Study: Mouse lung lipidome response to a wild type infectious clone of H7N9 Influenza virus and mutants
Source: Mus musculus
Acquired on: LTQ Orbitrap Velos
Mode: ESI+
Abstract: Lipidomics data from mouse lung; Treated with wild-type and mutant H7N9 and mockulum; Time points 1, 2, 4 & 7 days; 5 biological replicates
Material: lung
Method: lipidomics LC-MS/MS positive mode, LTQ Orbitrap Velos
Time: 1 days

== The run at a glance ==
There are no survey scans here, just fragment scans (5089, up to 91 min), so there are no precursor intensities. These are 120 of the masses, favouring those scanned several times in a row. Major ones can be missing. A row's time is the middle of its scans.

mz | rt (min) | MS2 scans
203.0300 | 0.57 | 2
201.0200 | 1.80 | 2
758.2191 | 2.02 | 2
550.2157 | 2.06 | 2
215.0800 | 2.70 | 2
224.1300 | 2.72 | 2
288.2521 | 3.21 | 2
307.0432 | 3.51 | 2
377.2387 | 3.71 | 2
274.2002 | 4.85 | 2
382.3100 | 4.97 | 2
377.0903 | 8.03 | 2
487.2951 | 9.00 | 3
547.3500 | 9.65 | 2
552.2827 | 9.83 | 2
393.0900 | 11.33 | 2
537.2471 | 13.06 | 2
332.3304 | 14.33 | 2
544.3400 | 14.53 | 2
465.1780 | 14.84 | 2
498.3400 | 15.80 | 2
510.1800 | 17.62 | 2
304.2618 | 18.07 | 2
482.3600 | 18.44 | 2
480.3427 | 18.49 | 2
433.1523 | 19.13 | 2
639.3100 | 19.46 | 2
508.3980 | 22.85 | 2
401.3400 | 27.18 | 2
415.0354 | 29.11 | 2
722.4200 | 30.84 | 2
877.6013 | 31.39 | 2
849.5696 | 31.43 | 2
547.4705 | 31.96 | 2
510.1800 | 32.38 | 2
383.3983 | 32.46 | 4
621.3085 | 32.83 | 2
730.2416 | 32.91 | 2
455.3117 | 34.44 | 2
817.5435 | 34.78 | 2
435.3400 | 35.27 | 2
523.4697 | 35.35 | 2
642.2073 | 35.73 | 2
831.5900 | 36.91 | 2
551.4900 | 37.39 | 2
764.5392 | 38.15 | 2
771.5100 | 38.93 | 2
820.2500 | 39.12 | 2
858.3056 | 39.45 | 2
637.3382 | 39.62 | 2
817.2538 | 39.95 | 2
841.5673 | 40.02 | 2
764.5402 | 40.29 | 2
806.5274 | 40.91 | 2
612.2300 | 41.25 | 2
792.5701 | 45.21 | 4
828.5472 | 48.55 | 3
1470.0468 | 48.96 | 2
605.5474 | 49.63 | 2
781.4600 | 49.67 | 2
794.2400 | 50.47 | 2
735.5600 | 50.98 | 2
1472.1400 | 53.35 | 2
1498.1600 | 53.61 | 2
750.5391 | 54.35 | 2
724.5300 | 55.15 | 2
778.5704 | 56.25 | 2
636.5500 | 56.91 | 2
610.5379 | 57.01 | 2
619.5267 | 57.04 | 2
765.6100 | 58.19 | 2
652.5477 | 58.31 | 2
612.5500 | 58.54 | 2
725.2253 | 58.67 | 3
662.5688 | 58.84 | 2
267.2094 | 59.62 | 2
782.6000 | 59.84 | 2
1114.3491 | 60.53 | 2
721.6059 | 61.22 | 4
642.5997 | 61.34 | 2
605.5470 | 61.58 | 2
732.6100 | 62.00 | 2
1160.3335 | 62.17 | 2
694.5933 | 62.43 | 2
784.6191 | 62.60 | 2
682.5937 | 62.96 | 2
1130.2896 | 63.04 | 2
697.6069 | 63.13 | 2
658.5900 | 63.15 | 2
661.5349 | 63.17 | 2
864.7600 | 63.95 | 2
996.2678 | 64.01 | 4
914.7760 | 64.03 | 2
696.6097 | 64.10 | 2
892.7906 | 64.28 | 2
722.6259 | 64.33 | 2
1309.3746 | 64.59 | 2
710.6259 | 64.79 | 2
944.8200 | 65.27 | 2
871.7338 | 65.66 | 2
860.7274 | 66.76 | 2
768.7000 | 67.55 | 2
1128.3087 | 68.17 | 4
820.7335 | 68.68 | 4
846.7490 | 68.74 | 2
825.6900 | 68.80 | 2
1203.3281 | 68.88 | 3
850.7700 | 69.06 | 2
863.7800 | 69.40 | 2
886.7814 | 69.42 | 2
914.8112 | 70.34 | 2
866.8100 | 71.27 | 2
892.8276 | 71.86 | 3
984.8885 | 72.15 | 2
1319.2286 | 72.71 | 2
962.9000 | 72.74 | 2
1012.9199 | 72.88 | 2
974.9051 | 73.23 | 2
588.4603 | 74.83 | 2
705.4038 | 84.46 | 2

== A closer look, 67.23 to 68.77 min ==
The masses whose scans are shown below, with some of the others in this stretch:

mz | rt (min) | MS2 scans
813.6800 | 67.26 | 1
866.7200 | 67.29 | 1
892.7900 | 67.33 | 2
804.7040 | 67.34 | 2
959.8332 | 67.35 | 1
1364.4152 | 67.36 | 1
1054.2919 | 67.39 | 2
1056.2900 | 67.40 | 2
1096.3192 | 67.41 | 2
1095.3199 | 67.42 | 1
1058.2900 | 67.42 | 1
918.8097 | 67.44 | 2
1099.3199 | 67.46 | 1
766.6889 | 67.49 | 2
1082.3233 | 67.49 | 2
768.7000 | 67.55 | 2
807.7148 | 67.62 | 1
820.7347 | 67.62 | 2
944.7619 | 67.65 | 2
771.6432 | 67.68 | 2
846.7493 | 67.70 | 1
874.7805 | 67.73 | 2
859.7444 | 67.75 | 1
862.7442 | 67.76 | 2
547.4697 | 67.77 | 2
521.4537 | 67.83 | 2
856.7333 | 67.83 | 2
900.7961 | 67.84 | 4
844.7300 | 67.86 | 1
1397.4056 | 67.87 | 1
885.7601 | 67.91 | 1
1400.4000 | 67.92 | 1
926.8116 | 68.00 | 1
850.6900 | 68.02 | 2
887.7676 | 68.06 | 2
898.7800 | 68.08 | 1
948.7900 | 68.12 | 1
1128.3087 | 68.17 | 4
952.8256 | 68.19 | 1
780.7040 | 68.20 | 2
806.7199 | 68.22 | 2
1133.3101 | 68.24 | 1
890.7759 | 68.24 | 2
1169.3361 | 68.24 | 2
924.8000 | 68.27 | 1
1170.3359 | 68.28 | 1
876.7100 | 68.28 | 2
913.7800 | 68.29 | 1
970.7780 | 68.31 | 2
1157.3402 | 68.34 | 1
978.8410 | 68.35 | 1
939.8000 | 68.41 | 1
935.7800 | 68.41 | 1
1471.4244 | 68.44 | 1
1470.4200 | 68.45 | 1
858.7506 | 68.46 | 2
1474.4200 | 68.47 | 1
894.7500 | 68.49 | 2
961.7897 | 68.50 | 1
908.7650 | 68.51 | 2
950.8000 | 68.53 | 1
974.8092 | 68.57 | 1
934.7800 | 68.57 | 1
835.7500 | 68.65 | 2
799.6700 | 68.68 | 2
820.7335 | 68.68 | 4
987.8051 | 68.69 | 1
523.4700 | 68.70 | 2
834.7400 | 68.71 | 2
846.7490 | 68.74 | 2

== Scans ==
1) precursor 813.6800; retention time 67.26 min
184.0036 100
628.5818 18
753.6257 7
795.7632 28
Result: A weak lead: SM 42:2;O2, C47H93N2O6P, [M+H]+. This scan alone may not settle the call.
Assigned peaks: 753.6257: C44H86N2O5P+ (C3H8O lost); 184.0036: C6H5N2O3P+•

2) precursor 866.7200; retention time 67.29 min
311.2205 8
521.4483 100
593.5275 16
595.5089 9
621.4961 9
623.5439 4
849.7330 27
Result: Ion formula probably C55H96NO6+. This scan alone may not settle the call.

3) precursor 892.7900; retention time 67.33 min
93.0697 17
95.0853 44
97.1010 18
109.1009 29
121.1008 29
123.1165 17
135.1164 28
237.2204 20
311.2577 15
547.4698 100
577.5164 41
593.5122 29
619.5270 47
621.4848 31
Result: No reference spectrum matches. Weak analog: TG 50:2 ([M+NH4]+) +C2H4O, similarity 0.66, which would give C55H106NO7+. No confident formula. Small ions: 135.1164 C10H15+, 123.1165 C9H15+, 121.1008 C9H13+, 109.1009 C8H13+, 97.1010 C7H13+, 95.0853 C7H11+, 93.0697 C7H9+.

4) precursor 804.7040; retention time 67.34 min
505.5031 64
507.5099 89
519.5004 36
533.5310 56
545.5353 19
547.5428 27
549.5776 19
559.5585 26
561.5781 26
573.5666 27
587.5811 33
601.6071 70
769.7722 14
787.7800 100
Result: Ion formula probably C50H94NO6+.

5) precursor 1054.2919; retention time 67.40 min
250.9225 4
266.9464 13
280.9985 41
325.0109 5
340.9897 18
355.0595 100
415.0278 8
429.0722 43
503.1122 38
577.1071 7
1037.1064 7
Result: Reads as siloxane background ion. This scan alone may not settle the call.

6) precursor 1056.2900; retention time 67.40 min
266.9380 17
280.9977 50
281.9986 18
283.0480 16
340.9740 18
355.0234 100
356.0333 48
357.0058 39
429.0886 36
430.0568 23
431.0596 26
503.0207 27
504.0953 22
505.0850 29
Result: Reads as siloxane background ion. This scan alone may not settle the call.

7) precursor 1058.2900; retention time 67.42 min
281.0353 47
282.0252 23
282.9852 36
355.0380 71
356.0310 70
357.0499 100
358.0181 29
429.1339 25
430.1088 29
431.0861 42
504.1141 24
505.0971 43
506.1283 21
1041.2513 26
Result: Reads as siloxane background ion. This scan alone may not settle the call.

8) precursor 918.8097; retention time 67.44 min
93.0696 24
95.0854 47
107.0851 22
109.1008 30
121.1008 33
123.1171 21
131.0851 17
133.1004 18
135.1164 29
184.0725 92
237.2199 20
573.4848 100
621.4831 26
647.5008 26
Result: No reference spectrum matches. No confident formula. Small ions: 135.1164 C10H15+, 133.1004 C10H13+, 131.0851 C10H11+, 123.1171 C9H15+, 121.1008 C9H13+, 109.1008 C8H13+, 107.0851 C8H11+, 95.0854 C7H11+, 93.0696 C7H9+.

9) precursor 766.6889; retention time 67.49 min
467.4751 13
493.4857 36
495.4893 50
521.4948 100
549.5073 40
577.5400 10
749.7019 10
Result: Ion formula C47H92NO6+; adduct and structure open. This scan alone may not settle the call.

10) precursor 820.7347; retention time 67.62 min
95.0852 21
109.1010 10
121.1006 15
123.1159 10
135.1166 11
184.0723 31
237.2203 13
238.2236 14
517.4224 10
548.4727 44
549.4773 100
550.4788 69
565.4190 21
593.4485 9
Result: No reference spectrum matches. No confident formula. Small ions: 135.1166 C10H15+, 123.1159 C9H15+, 121.1006 C9H13+, 109.1010 C8H13+, 95.0852 C7H11+.

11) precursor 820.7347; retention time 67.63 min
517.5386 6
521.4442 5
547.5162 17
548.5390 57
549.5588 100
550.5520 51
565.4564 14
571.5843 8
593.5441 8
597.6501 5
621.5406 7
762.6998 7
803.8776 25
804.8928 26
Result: Ion formula probably C51H98NO6+.
Assigned peaks: 621.5406: C39H73O5+; 550.5520: C36H72NO2+; 549.5588: C37H73O2+; 548.5390: C36H70NO2+

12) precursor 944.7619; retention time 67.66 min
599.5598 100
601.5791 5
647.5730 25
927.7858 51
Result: Ion formula probably C61H102NO6+.
Assigned peaks: 647.5730: C45H75O2+; 599.5598: C37H75O5+

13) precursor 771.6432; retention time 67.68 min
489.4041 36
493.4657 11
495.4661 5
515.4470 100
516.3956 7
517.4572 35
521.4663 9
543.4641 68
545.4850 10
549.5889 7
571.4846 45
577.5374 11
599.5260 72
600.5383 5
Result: Ion formula C47H88NaO6+; adduct and structure open. This scan alone may not settle the call.

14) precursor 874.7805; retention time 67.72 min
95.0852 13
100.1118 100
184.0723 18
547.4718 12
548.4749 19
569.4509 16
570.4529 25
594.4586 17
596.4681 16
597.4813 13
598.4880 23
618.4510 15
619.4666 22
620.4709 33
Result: Ion formula probably C55H104NO6+.

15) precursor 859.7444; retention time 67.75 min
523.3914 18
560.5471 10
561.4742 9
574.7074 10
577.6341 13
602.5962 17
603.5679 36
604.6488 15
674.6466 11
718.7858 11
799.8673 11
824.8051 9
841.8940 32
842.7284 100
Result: Ion formula probably C53H99N2O6+. Another ion of the same compound would help confirm this.

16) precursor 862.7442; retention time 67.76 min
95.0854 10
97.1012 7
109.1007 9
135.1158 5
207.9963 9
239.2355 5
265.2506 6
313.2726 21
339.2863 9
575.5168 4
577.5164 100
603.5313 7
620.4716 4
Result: Ion formula probably C53H100NO7+.
Assigned peaks: 603.5313: C39H71O4+; 577.5164: C37H69O4+; 313.2726: C19H37O3+; 265.2506: C18H33O+; 239.2355: C16H31O+; 135.1158: C10H15+; 109.1007: C8H13+; 97.1012: C7H13+; 95.0854: C7H11+

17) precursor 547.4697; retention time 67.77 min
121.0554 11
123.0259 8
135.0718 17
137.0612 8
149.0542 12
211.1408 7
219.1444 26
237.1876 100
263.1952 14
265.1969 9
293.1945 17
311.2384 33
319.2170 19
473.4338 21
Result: Ion formula C35H63O4+; adduct and structure open. This scan alone may not settle the call. Much of the strong signal is not assigned to this ion.

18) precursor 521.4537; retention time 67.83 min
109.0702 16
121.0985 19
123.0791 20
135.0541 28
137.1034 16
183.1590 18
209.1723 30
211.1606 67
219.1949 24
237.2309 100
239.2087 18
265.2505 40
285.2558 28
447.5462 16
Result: Ion formula probably C33H61O4+.

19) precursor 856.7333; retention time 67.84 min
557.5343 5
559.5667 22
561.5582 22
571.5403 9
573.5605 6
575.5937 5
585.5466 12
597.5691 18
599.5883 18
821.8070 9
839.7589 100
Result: Ion formula probably C54H98NO6+. Much of the strong signal is not assigned to this ion.

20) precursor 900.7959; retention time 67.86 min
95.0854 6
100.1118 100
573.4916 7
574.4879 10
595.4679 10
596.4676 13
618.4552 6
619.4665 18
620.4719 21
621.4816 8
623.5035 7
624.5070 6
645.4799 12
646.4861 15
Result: Ion formula probably C57H106NO6+.
Assigned peaks: 95.0854: C7H11+

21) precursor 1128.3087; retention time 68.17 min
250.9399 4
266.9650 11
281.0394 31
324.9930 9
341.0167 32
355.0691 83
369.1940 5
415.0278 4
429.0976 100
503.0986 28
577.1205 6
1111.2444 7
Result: Reads as siloxane background ion. This scan alone may not settle the call.

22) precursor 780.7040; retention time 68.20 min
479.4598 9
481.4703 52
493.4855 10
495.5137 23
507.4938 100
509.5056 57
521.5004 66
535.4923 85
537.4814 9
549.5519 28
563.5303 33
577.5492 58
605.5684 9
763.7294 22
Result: Ion formula probably C48H94NO6+.

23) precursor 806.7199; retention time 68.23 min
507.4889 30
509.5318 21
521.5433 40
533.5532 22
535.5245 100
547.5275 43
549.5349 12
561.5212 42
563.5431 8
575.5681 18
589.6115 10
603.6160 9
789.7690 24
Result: Ion formula C50H96NO6+; adduct and structure open. This scan alone may not settle the call.

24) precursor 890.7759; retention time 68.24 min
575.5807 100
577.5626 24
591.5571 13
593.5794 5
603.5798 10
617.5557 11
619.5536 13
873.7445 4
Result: Ion formula C55H104NO7+; adduct and structure open. This scan alone may not settle the call.

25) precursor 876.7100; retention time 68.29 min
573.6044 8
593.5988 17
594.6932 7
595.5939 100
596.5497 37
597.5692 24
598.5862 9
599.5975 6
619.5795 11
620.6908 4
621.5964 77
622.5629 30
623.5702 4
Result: Ion formula probably C55H96NaO6+. What was isolated is the M+1 isotope of that ion.

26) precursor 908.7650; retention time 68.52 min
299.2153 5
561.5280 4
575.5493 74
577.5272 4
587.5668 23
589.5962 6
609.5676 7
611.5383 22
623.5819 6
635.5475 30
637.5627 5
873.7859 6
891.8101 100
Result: Ion formula probably C58H102NO6+.

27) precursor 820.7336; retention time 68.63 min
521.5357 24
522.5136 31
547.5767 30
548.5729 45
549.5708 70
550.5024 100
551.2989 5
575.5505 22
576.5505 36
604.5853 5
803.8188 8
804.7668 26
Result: Ion formula probably C51H98NO6+.

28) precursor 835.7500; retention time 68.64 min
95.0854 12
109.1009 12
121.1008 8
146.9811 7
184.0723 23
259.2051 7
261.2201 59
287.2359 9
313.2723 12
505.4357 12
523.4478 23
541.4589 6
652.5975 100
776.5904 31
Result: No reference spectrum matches. No confident formula. Small ions: 121.1008 C9H13+, 109.1009 C8H13+, 95.0854 C7H11+.

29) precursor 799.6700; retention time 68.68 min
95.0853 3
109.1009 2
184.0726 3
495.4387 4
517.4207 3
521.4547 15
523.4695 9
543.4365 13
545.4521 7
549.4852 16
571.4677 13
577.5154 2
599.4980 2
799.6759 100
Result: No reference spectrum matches. No confident formula. Small ions: 109.1009 C8H13+, 95.0853 C7H11+.

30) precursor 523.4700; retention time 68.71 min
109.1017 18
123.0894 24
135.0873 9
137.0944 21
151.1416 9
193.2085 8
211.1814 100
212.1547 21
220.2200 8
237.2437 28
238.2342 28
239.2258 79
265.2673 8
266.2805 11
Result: Ion formula C33H63O4+; adduct and structure open. This scan alone may not settle the call.

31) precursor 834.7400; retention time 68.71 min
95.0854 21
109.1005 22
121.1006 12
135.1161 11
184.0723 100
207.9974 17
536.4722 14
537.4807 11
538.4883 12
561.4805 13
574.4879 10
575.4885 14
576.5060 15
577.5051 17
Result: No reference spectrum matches. No confident formula. Small ions: 135.1161 C10H15+, 121.1006 C9H13+, 109.1005 C8H13+, 95.0854 C7H11+.

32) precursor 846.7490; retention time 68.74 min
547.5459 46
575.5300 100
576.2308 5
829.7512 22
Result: Ion formula C53H100NO6+; adduct and structure open. This scan alone may not settle the call.

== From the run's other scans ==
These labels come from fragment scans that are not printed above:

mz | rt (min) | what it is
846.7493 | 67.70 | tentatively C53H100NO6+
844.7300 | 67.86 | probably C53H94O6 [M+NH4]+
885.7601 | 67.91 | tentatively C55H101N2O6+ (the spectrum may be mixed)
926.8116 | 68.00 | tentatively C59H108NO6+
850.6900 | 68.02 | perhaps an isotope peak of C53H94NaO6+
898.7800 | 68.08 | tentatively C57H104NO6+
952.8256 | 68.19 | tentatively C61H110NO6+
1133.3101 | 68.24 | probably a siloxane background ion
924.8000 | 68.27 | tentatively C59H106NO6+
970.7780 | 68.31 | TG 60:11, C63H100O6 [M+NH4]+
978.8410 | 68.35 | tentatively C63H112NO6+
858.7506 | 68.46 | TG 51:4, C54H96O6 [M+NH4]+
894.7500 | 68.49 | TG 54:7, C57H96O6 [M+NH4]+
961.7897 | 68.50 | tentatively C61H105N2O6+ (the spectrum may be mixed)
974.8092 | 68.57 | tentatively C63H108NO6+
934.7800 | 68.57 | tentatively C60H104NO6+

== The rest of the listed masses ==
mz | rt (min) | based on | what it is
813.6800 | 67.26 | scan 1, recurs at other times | tentatively SM 42:2;O2, C47H93N2O6P [M+H]+ (perhaps background, or a peak's tail)
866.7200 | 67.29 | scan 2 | tentatively C55H96NO6+
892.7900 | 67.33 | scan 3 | not assigned
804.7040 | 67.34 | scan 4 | tentatively C50H94NO6+
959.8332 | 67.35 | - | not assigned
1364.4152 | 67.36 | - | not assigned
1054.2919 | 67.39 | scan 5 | probably a siloxane background ion
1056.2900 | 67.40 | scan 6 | probably a siloxane background ion
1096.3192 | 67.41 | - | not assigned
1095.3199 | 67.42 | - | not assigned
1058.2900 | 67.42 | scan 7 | probably a siloxane background ion
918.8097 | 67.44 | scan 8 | not assigned
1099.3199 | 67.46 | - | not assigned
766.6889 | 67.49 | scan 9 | probably C47H92NO6+
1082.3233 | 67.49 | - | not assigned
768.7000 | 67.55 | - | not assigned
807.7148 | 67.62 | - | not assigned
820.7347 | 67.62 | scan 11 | tentatively C51H98NO6+
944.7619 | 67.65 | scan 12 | tentatively C61H102NO6+
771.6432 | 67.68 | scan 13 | probably C47H88NaO6+
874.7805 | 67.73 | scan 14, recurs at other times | tentatively C55H104NO6+ (perhaps background, or a peak's tail)
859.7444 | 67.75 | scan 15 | tentatively C53H99N2O6+
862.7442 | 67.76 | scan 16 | tentatively C53H100NO7+
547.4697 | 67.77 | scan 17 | probably C35H63O4+ (the spectrum may be mixed)
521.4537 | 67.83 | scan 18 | tentatively C33H61O4+
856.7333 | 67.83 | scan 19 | tentatively C54H98NO6+ (the spectrum may be mixed)
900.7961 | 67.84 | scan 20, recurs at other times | tentatively C57H106NO6+ (perhaps background, or a peak's tail)
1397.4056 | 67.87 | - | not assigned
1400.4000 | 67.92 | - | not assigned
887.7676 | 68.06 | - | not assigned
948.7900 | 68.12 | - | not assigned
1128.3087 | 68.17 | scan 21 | probably a siloxane background ion
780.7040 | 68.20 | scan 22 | tentatively C48H94NO6+
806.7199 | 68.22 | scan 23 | probably C50H96NO6+
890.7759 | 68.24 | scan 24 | probably C55H104NO7+
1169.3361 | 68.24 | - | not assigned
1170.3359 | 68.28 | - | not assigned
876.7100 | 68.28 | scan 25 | perhaps an isotope peak of C55H96NaO6+
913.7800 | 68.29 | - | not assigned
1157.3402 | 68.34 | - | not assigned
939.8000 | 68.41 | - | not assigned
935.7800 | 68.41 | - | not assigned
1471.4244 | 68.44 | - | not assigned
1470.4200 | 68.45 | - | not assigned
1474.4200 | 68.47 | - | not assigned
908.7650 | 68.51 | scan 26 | tentatively C58H102NO6+
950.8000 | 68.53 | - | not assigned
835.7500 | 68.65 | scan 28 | not assigned
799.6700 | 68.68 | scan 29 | not assigned
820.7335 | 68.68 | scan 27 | tentatively C51H98NO6+
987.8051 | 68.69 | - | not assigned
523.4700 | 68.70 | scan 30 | probably C33H63O4+
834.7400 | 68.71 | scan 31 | not assigned
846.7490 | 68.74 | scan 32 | probably C53H100NO6+